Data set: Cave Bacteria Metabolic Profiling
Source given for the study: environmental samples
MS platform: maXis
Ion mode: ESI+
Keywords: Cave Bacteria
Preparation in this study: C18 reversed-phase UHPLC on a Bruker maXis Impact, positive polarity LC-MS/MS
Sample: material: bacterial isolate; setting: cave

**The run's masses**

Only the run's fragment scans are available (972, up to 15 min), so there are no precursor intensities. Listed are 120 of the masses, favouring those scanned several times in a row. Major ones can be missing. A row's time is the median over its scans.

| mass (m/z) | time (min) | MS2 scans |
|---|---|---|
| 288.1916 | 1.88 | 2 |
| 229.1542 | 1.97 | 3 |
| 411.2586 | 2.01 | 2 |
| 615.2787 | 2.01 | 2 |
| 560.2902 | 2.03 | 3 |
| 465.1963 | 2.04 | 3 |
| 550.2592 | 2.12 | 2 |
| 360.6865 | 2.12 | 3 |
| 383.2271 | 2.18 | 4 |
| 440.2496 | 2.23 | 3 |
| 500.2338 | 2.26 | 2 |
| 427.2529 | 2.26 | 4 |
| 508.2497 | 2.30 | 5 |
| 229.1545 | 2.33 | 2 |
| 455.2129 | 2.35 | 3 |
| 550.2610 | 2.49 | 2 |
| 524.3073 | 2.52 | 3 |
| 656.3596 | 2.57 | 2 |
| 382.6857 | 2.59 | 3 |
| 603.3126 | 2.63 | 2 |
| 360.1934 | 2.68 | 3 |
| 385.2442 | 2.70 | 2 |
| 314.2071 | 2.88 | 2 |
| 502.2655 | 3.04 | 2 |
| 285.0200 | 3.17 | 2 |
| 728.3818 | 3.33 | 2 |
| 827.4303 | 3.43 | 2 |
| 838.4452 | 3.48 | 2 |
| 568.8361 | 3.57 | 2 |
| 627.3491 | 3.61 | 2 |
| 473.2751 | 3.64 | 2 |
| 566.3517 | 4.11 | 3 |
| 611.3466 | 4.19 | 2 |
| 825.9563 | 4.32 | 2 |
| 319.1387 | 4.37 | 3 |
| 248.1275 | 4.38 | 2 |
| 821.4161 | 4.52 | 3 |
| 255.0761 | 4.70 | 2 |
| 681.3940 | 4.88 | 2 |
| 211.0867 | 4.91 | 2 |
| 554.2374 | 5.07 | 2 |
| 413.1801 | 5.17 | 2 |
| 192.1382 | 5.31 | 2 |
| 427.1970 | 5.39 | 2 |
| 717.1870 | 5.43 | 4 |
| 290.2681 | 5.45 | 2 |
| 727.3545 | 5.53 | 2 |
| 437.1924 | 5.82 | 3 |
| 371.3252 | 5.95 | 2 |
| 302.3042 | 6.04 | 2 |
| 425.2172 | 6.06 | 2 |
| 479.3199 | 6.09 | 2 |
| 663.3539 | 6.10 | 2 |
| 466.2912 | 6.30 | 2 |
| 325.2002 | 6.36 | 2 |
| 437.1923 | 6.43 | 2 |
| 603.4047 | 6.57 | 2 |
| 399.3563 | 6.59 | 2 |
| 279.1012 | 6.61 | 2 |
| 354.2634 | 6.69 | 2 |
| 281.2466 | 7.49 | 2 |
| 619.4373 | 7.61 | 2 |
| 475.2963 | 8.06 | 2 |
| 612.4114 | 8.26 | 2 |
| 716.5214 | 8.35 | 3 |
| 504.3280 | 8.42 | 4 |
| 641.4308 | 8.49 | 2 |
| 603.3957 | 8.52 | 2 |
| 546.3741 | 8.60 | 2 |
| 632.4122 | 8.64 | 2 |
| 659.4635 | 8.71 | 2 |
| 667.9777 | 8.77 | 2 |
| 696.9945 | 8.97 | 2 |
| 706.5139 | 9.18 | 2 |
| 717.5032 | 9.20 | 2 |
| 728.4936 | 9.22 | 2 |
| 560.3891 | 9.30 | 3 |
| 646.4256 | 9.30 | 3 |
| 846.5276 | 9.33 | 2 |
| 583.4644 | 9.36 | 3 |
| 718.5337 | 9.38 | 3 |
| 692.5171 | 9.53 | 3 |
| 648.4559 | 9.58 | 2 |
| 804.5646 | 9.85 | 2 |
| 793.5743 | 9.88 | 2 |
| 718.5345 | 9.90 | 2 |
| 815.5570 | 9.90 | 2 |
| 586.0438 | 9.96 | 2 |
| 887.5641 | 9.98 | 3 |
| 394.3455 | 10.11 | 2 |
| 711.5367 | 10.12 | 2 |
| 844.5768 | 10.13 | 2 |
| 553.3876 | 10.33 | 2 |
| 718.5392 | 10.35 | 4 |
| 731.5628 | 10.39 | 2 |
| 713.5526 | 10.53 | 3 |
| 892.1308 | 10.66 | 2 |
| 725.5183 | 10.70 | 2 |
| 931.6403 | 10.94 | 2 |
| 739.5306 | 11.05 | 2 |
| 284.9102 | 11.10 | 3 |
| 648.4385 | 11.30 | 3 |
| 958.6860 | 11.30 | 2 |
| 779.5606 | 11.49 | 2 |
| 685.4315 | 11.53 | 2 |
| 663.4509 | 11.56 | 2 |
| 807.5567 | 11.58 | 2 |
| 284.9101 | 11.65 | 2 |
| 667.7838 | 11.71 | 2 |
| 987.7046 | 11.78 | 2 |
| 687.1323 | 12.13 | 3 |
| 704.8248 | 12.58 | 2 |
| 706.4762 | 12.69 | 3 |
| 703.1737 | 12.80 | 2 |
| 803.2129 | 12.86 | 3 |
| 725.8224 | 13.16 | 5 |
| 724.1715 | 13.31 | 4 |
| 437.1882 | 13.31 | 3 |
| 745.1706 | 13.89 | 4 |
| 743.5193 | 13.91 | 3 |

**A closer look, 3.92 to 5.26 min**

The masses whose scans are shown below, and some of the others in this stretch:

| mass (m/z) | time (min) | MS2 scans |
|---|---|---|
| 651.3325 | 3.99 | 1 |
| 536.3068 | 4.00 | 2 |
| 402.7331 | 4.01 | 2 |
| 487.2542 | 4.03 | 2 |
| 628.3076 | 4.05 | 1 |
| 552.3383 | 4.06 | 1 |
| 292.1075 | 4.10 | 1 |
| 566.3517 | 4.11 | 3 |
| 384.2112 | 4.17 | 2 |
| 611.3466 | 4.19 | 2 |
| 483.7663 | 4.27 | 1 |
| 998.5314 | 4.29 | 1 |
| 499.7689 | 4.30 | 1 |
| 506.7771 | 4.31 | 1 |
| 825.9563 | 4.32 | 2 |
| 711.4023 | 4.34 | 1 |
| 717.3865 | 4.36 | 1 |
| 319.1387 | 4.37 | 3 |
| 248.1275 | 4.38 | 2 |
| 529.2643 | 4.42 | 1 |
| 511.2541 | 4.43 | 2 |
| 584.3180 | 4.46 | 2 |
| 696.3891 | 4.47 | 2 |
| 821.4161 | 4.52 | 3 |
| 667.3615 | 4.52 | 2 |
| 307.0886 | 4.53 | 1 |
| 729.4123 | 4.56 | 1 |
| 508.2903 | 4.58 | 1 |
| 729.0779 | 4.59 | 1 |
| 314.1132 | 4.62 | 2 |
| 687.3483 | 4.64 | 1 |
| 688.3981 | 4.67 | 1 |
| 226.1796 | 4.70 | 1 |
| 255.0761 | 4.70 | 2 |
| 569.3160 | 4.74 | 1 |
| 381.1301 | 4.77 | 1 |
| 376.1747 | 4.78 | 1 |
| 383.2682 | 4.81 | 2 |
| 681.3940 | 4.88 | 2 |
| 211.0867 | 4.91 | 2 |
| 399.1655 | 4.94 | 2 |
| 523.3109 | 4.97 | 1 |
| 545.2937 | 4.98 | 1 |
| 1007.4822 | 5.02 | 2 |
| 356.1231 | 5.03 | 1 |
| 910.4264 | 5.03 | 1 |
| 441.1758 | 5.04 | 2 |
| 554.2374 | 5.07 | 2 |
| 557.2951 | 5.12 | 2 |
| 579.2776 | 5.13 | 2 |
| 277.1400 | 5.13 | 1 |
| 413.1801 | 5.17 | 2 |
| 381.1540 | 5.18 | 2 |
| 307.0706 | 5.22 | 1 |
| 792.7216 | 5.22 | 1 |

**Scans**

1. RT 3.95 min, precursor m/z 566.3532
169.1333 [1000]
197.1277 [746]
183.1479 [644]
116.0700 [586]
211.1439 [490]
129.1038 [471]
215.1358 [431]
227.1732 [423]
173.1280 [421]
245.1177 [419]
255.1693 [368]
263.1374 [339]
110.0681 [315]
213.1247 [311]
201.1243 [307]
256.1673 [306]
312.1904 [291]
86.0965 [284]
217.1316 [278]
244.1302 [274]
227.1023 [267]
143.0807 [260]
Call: Likely formula C28H47N5O7 ([M+H]+, ion C28H48N5O7+). A better scan would help confirm this. Estimated probability 0.80.
Annotated peaks: m/z 86.0965 C5H12N+; m/z 116.0700 C5H10NO2+; m/z 129.1038 C6H13N2O+; m/z 143.0807 C6H11N2O2+; m/z 169.1333 C9H17N2O+; m/z 173.1280 C8H17N2O2+; m/z 197.1277 C10H17N2O2+; m/z 201.1243 C9H17N2O3+; m/z 211.1439 C11H19N2O2+; m/z 213.1247 C10H17N2O3+; m/z 227.1023 C10H15N2O4+; m/z 227.1732 C12H23N2O2+; m/z 244.1302 C10H18N3O4+; m/z 245.1177 C15H17O3+

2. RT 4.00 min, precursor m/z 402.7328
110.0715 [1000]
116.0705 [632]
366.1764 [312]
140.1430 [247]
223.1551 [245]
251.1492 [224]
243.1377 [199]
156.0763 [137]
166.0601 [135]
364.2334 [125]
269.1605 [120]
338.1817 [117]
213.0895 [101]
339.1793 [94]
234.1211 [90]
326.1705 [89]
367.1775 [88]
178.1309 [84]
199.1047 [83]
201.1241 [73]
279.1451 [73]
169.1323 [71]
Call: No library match. Formula: undetermined. Low-mass fragments fit 140.1430 C9H18N+, 116.0705 C5H10NO2+.

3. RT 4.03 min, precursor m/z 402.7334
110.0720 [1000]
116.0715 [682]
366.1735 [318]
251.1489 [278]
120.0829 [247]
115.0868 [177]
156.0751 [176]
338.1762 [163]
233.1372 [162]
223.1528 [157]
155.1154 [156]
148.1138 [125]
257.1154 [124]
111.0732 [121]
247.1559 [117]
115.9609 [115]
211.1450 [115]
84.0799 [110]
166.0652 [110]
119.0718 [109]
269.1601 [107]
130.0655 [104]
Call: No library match. Formula: undetermined. Low-mass fragments fit 116.0715 C5H10NO2+, 115.0868 C5H11N2O+, 84.0799 C5H10N+.

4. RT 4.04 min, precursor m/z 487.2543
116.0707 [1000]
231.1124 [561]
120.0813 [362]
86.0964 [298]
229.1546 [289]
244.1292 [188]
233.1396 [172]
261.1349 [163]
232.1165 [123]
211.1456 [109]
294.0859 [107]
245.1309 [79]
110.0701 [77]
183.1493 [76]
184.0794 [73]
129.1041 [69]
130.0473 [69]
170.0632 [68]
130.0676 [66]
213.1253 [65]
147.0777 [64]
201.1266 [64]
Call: Likely formula C25H34N4O6 ([M+H]+, ion C25H35N4O6+). Estimated probability 0.86.
Annotated peaks: m/z 86.0964 C5H12N+; m/z 110.0701 C5H8N3+; m/z 116.0707 C5H10NO2+; m/z 120.0813 C8H10N+; m/z 129.1041 C6H13N2O+; m/z 147.0777 C5H11N2O3+; m/z 183.1493 C10H19N2O+; m/z 201.1266 C14H17O+; m/z 211.1456 C11H19N2O2+; m/z 229.1546 C11H21N2O3+; m/z 231.1124 C13H15N2O2+; m/z 244.1292 C10H18N3O4+

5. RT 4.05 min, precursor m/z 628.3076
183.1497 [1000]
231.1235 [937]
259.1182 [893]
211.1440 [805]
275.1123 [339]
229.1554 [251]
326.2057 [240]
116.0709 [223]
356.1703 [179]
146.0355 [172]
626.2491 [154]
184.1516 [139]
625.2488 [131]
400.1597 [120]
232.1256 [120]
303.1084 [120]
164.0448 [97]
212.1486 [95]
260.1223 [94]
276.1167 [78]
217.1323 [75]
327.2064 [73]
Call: Likely formula C30H41N7O8 ([M+H]+, ion C30H42N7O8+). Estimated probability 0.82.
Annotated peaks: m/z 116.0709 C5H10NO2+; m/z 146.0355 C7H4N3O+; m/z 164.0448 C7H6N3O2+; m/z 183.1497 C10H19N2O+; m/z 211.1440 C11H19N2O2+; m/z 229.1554 C11H21N2O3+

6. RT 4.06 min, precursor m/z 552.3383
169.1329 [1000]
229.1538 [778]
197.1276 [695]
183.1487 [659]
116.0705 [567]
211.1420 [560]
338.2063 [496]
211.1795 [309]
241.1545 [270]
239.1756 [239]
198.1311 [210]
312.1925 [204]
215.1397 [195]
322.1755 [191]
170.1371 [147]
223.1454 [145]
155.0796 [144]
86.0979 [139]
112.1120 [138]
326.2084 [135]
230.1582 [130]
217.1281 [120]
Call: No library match. Formula: undetermined. Low-mass fragments fit 116.0705 C5H10NO2+, 112.1120 C7H14N+, 86.0979 C5H12N+.

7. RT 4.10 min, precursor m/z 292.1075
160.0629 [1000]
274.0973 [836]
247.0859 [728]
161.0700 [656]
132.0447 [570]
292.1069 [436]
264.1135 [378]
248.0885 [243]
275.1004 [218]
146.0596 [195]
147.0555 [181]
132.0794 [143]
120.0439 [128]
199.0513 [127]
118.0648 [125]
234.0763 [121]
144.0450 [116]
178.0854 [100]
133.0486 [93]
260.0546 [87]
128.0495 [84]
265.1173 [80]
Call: Likely formula C17H13N3O2 ([M+H]+, ion C17H14N3O2+). Estimated probability 0.98.
Annotated peaks: m/z 118.0648 C8H8N+ loss of C9H6N2O2; m/z 120.0439 C7H6NO+ loss of C10H8N2O; m/z 128.0495 C9H6N+ loss of C8H8N2O2; m/z 132.0447 C8H6NO+ loss of C9H8N2O; m/z 132.0794 C9H10N+ loss of C8H4N2O2; m/z 144.0450 C9H6NO+ loss of C8H8N2O; m/z 146.0596 C9H8NO+ loss of C8H6N2O; m/z 147.0555 C8H7N2O+ loss of C9H7NO; m/z 161.0700 C9H9N2O+ loss of C8H5NO; m/z 199.0513 C11H7N2O2+ loss of C6H7N; m/z 247.0859 C16H11N2O+ loss of CH3NO; m/z 264.1135 C16H14N3O+ loss of CO; m/z 274.0973 C17H12N3O+ loss of H2O; m/z 292.1069 precursor

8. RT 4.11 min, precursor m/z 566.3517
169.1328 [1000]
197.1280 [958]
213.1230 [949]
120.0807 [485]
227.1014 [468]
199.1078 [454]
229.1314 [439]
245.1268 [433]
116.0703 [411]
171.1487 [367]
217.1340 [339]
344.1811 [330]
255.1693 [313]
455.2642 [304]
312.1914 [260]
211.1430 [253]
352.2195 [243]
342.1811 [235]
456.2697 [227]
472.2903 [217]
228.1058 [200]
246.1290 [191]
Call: Ion formula probably C28H48N5O7+. A better scan would help confirm this. Estimated probability 0.72.
Annotated peaks: m/z 116.0703 C5H10NO2+; m/z 120.0807 C8H10N+; m/z 169.1328 C9H17N2O+; m/z 171.1487 C9H19N2O+; m/z 197.1280 C10H17N2O2+; m/z 199.1078 C9H15N2O3+; m/z 211.1430 C11H19N2O2+; m/z 213.1230 C10H17N2O3+; m/z 217.1340 C13H17N2O+; m/z 342.1811 C14H24N5O5+; m/z 344.1811 C15H26N3O6+; m/z 455.2642 C25H35N4O4+; m/z 472.2903 C25H38N5O4+

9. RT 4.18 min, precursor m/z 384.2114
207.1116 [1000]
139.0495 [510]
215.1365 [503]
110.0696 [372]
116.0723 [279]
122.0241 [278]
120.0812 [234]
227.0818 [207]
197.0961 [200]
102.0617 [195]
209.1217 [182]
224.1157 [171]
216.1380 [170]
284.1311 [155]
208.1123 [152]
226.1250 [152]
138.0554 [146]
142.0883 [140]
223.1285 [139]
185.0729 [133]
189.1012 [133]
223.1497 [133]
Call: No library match. Formula: undetermined. Low-mass fragments fit 142.0883 C7H12NO2+, 116.0723 C5H10NO2+.

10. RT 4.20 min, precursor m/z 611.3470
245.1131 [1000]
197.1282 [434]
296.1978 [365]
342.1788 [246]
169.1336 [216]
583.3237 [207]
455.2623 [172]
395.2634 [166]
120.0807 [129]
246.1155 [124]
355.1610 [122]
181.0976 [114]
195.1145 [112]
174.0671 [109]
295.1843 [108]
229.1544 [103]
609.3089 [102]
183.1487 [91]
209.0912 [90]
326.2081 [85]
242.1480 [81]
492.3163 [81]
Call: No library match. Formula: undetermined.

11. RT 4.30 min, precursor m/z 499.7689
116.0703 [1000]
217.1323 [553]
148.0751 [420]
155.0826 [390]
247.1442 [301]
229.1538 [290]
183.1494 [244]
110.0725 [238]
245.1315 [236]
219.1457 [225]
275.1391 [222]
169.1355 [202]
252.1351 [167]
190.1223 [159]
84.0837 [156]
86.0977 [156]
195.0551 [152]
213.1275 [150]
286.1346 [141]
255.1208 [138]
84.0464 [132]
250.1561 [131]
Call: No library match. Formula: undetermined. Low-mass fragments fit 169.1355 C9H17N2O+, 116.0703 C5H10NO2+, 86.0977 C5H12N+. Commonly read as 86.0977 (leucine or isoleucine immonium), though other structures fit.

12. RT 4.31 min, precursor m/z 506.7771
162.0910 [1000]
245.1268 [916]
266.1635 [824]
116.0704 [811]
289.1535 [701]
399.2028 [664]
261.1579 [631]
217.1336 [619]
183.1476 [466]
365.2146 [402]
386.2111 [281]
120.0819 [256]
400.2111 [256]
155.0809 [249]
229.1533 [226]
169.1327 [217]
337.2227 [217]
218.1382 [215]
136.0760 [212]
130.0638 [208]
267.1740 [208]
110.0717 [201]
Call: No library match. Formula: undetermined. Low-mass fragments fit 116.0704 C5H10NO2+.

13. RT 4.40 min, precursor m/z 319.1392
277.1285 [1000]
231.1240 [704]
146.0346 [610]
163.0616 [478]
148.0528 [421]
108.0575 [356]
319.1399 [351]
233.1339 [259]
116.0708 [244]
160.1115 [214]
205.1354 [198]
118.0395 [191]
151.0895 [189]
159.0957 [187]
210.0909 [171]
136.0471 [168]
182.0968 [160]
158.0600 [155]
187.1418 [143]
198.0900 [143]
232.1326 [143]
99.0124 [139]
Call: Likely formula C15H18N4O4 ([M+H]+, ion C15H19N4O4+). A better scan would help confirm this. Estimated probability 0.80.
Annotated peaks: m/z 116.0708 C5H10NO2+; m/z 118.0395 C6H4N3+; m/z 146.0346 C7H4N3O+ loss of C8H15NO3; m/z 158.0600 C10H8NO+ loss of C5H11N3O3; m/z 160.1115 C11H14N+ loss of C4H5N3O4; m/z 163.0616 C7H7N4O+ loss of C8H12O3; m/z 182.0968 C13H12N+ loss of C2H7N3O4; m/z 205.1354 C12H17N2O+ loss of C3H2N2O3; m/z 210.0909 C14H12NO+ loss of CH7N3O3; m/z 231.1240 C12H15N4O+ loss of C3H4O3; m/z 232.1326 C14H18NO2+ loss of CHN3O2; m/z 277.1285 C13H17N4O3+ loss of C2H2O; m/z 319.1399 precursor

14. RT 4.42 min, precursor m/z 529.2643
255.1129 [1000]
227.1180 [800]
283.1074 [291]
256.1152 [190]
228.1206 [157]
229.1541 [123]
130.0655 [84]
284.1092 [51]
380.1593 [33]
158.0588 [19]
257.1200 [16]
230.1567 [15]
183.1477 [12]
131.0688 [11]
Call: Composition C27H37N4O7+; not identified further. Another ion of the same compound would help confirm this. Estimated probability 0.93.
Annotated peaks: m/z 130.0655 C9H8N+; m/z 227.1180 C14H15N2O+; m/z 229.1541 C11H21N2O3+; m/z 255.1129 C15H15N2O2+; m/z 283.1074 C16H15N2O3+

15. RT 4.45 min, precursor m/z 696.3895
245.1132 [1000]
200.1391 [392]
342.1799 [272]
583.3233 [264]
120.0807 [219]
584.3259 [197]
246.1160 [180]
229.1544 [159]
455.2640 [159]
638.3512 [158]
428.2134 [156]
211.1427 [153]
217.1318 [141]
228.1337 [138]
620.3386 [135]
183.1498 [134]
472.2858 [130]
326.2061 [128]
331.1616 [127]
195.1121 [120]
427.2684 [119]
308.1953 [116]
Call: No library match. Formula: undetermined.

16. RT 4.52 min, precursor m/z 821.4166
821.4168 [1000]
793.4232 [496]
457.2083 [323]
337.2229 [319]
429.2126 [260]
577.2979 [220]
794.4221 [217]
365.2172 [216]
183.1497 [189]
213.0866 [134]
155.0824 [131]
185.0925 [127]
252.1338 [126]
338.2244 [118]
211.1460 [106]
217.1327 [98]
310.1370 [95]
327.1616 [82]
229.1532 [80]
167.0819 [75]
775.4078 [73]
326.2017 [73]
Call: Likely formula C41H56N8O10 ([M+H]+, ion C41H57N8O10+). Estimated probability 0.80.
Annotated peaks: m/z 155.0824 C7H11N2O2+; m/z 167.0819 C8H11N2O2+; m/z 183.1497 C10H19N2O+; m/z 185.0925 C8H13N2O3+; m/z 217.1327 C13H17N2O+; m/z 252.1338 C12H18N3O3+; m/z 793.4232 C40H57N8O9+ loss of CO; m/z 821.4168 precursor

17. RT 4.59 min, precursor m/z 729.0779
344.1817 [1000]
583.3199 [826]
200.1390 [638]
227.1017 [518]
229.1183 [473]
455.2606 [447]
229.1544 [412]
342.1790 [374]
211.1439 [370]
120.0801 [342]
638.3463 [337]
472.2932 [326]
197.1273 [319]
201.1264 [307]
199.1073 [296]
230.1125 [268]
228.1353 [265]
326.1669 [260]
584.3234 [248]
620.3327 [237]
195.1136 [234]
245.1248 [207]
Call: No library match. Formula: undetermined.

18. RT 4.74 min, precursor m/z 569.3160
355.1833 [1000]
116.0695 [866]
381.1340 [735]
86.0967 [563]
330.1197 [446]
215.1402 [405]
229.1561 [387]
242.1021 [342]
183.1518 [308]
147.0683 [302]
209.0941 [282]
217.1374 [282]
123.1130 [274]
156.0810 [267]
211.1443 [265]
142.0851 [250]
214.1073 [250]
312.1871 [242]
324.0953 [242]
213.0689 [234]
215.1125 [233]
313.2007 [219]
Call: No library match. Formula: undetermined. Low-mass fragments fit 116.0695 C5H10NO2+, 86.0967 C5H12N+. Commonly read as 86.0967 (leucine or isoleucine immonium), though other structures fit.

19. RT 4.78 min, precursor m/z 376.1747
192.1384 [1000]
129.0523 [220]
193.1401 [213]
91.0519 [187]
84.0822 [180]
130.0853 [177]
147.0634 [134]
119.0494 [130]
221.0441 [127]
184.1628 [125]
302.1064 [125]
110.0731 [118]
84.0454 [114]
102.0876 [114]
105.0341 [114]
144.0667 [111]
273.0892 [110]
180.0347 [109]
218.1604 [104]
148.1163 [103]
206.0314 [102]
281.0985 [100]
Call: Ion formula probably C20H26NO6+. Another ion of the same compound would help confirm this. Estimated probability 0.69.
Annotated peaks: m/z 105.0341 C7H5O+; m/z 119.0494 C8H7O+; m/z 147.0634 C6H11O4+; m/z 192.1384 C12H18NO+ loss of C8H8O5; m/z 221.0441 C11H9O5+ loss of C9H17NO; m/z 273.0892 C19H13O2+

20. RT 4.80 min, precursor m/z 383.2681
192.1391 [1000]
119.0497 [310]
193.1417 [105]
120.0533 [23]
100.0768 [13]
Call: Composition C24H35N2O2+; not identified further. Estimated probability 1.00. Likely class: Benzene and substituted derivatives.
Annotated peaks: m/z 119.0497 C8H7O+; m/z 192.1391 C12H18NO+ loss of C12H17NO

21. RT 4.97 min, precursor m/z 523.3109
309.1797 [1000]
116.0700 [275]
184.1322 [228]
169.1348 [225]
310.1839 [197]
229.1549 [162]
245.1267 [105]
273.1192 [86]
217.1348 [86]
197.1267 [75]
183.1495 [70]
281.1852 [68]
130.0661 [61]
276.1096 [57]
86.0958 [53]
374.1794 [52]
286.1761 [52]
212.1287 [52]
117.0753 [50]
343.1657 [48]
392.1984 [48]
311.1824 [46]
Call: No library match. Formula: undetermined. Low-mass fragments fit 116.0700 C5H10NO2+, 86.0958 C5H12N+.

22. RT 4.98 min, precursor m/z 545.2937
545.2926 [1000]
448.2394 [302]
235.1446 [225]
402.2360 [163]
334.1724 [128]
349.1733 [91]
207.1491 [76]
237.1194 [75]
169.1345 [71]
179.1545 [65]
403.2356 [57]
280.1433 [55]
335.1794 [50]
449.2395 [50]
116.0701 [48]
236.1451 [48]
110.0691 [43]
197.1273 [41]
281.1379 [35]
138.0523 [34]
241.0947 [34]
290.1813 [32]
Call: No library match. Formula: undetermined. Low-mass fragments fit 116.0701 C5H10NO2+.

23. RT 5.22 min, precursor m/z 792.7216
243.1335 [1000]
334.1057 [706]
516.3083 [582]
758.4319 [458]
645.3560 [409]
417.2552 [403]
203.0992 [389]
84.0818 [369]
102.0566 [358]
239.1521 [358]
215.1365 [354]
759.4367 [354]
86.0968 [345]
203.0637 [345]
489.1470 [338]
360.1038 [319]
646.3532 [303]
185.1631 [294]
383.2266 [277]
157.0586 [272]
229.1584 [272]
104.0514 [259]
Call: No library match. Formula: undetermined. Low-mass fragments fit 102.0566 C4H8NO2+, 86.0968 C5H12N+, 84.0818 C5H10N+. Commonly read as 86.0968 (leucine or isoleucine immonium), 84.0818 (lysine or pipecolate immonium), though other structures fit.

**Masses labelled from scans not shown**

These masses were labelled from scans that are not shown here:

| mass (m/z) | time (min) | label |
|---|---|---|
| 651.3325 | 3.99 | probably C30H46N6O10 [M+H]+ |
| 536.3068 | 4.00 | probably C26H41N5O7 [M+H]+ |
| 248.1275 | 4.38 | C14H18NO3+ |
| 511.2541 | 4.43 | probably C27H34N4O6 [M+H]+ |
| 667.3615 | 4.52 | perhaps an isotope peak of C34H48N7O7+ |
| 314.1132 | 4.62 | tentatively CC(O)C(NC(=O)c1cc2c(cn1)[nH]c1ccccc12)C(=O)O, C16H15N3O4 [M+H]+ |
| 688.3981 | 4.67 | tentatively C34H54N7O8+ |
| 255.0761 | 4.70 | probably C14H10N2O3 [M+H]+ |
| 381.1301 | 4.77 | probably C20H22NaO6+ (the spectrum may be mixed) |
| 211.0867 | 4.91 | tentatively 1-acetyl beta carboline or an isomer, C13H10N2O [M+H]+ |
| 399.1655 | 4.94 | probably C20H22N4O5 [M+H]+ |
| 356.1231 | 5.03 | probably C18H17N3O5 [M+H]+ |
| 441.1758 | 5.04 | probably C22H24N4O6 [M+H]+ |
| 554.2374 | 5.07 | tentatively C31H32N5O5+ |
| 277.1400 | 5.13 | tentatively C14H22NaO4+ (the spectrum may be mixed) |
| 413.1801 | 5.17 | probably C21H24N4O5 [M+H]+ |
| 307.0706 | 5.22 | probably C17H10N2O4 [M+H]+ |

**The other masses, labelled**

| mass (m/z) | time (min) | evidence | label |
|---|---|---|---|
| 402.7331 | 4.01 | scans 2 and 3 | unlabelled |
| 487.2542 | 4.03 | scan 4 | probably C25H34N4O6 [M+H]+ |
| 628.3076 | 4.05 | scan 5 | probably C30H41N7O8 [M+H]+ |
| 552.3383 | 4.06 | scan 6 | unlabelled |
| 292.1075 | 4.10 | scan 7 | probably C17H13N3O2 [M+H]+ |
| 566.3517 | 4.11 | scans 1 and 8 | probably C28H47N5O7 [M+H]+ |
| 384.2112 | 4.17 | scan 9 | unlabelled |
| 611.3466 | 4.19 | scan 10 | unlabelled |
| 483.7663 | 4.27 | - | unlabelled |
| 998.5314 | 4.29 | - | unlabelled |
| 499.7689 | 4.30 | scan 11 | unlabelled |
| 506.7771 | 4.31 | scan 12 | unlabelled |
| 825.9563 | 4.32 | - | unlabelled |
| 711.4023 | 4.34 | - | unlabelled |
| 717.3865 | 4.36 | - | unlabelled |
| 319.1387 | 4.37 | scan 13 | probably C15H18N4O4 [M+H]+ |
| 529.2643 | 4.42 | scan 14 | probably C27H37N4O7+ |
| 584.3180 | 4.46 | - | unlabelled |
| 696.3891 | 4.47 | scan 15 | unlabelled |
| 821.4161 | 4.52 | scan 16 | probably C41H56N8O10 [M+H]+ |
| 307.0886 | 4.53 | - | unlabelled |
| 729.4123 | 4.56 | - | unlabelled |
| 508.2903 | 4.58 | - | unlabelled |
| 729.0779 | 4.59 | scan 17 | unlabelled |
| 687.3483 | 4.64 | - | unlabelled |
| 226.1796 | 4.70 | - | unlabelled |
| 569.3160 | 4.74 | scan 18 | unlabelled |
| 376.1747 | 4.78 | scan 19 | tentatively C20H26NO6+ |
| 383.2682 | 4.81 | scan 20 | C24H35N2O2+ |
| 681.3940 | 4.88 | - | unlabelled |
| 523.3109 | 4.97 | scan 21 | unlabelled |
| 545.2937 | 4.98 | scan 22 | unlabelled |
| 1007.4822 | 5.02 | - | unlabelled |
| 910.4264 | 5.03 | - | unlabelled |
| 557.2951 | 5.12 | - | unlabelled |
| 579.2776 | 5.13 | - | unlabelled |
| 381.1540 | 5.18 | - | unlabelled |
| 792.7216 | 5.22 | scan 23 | unlabelled |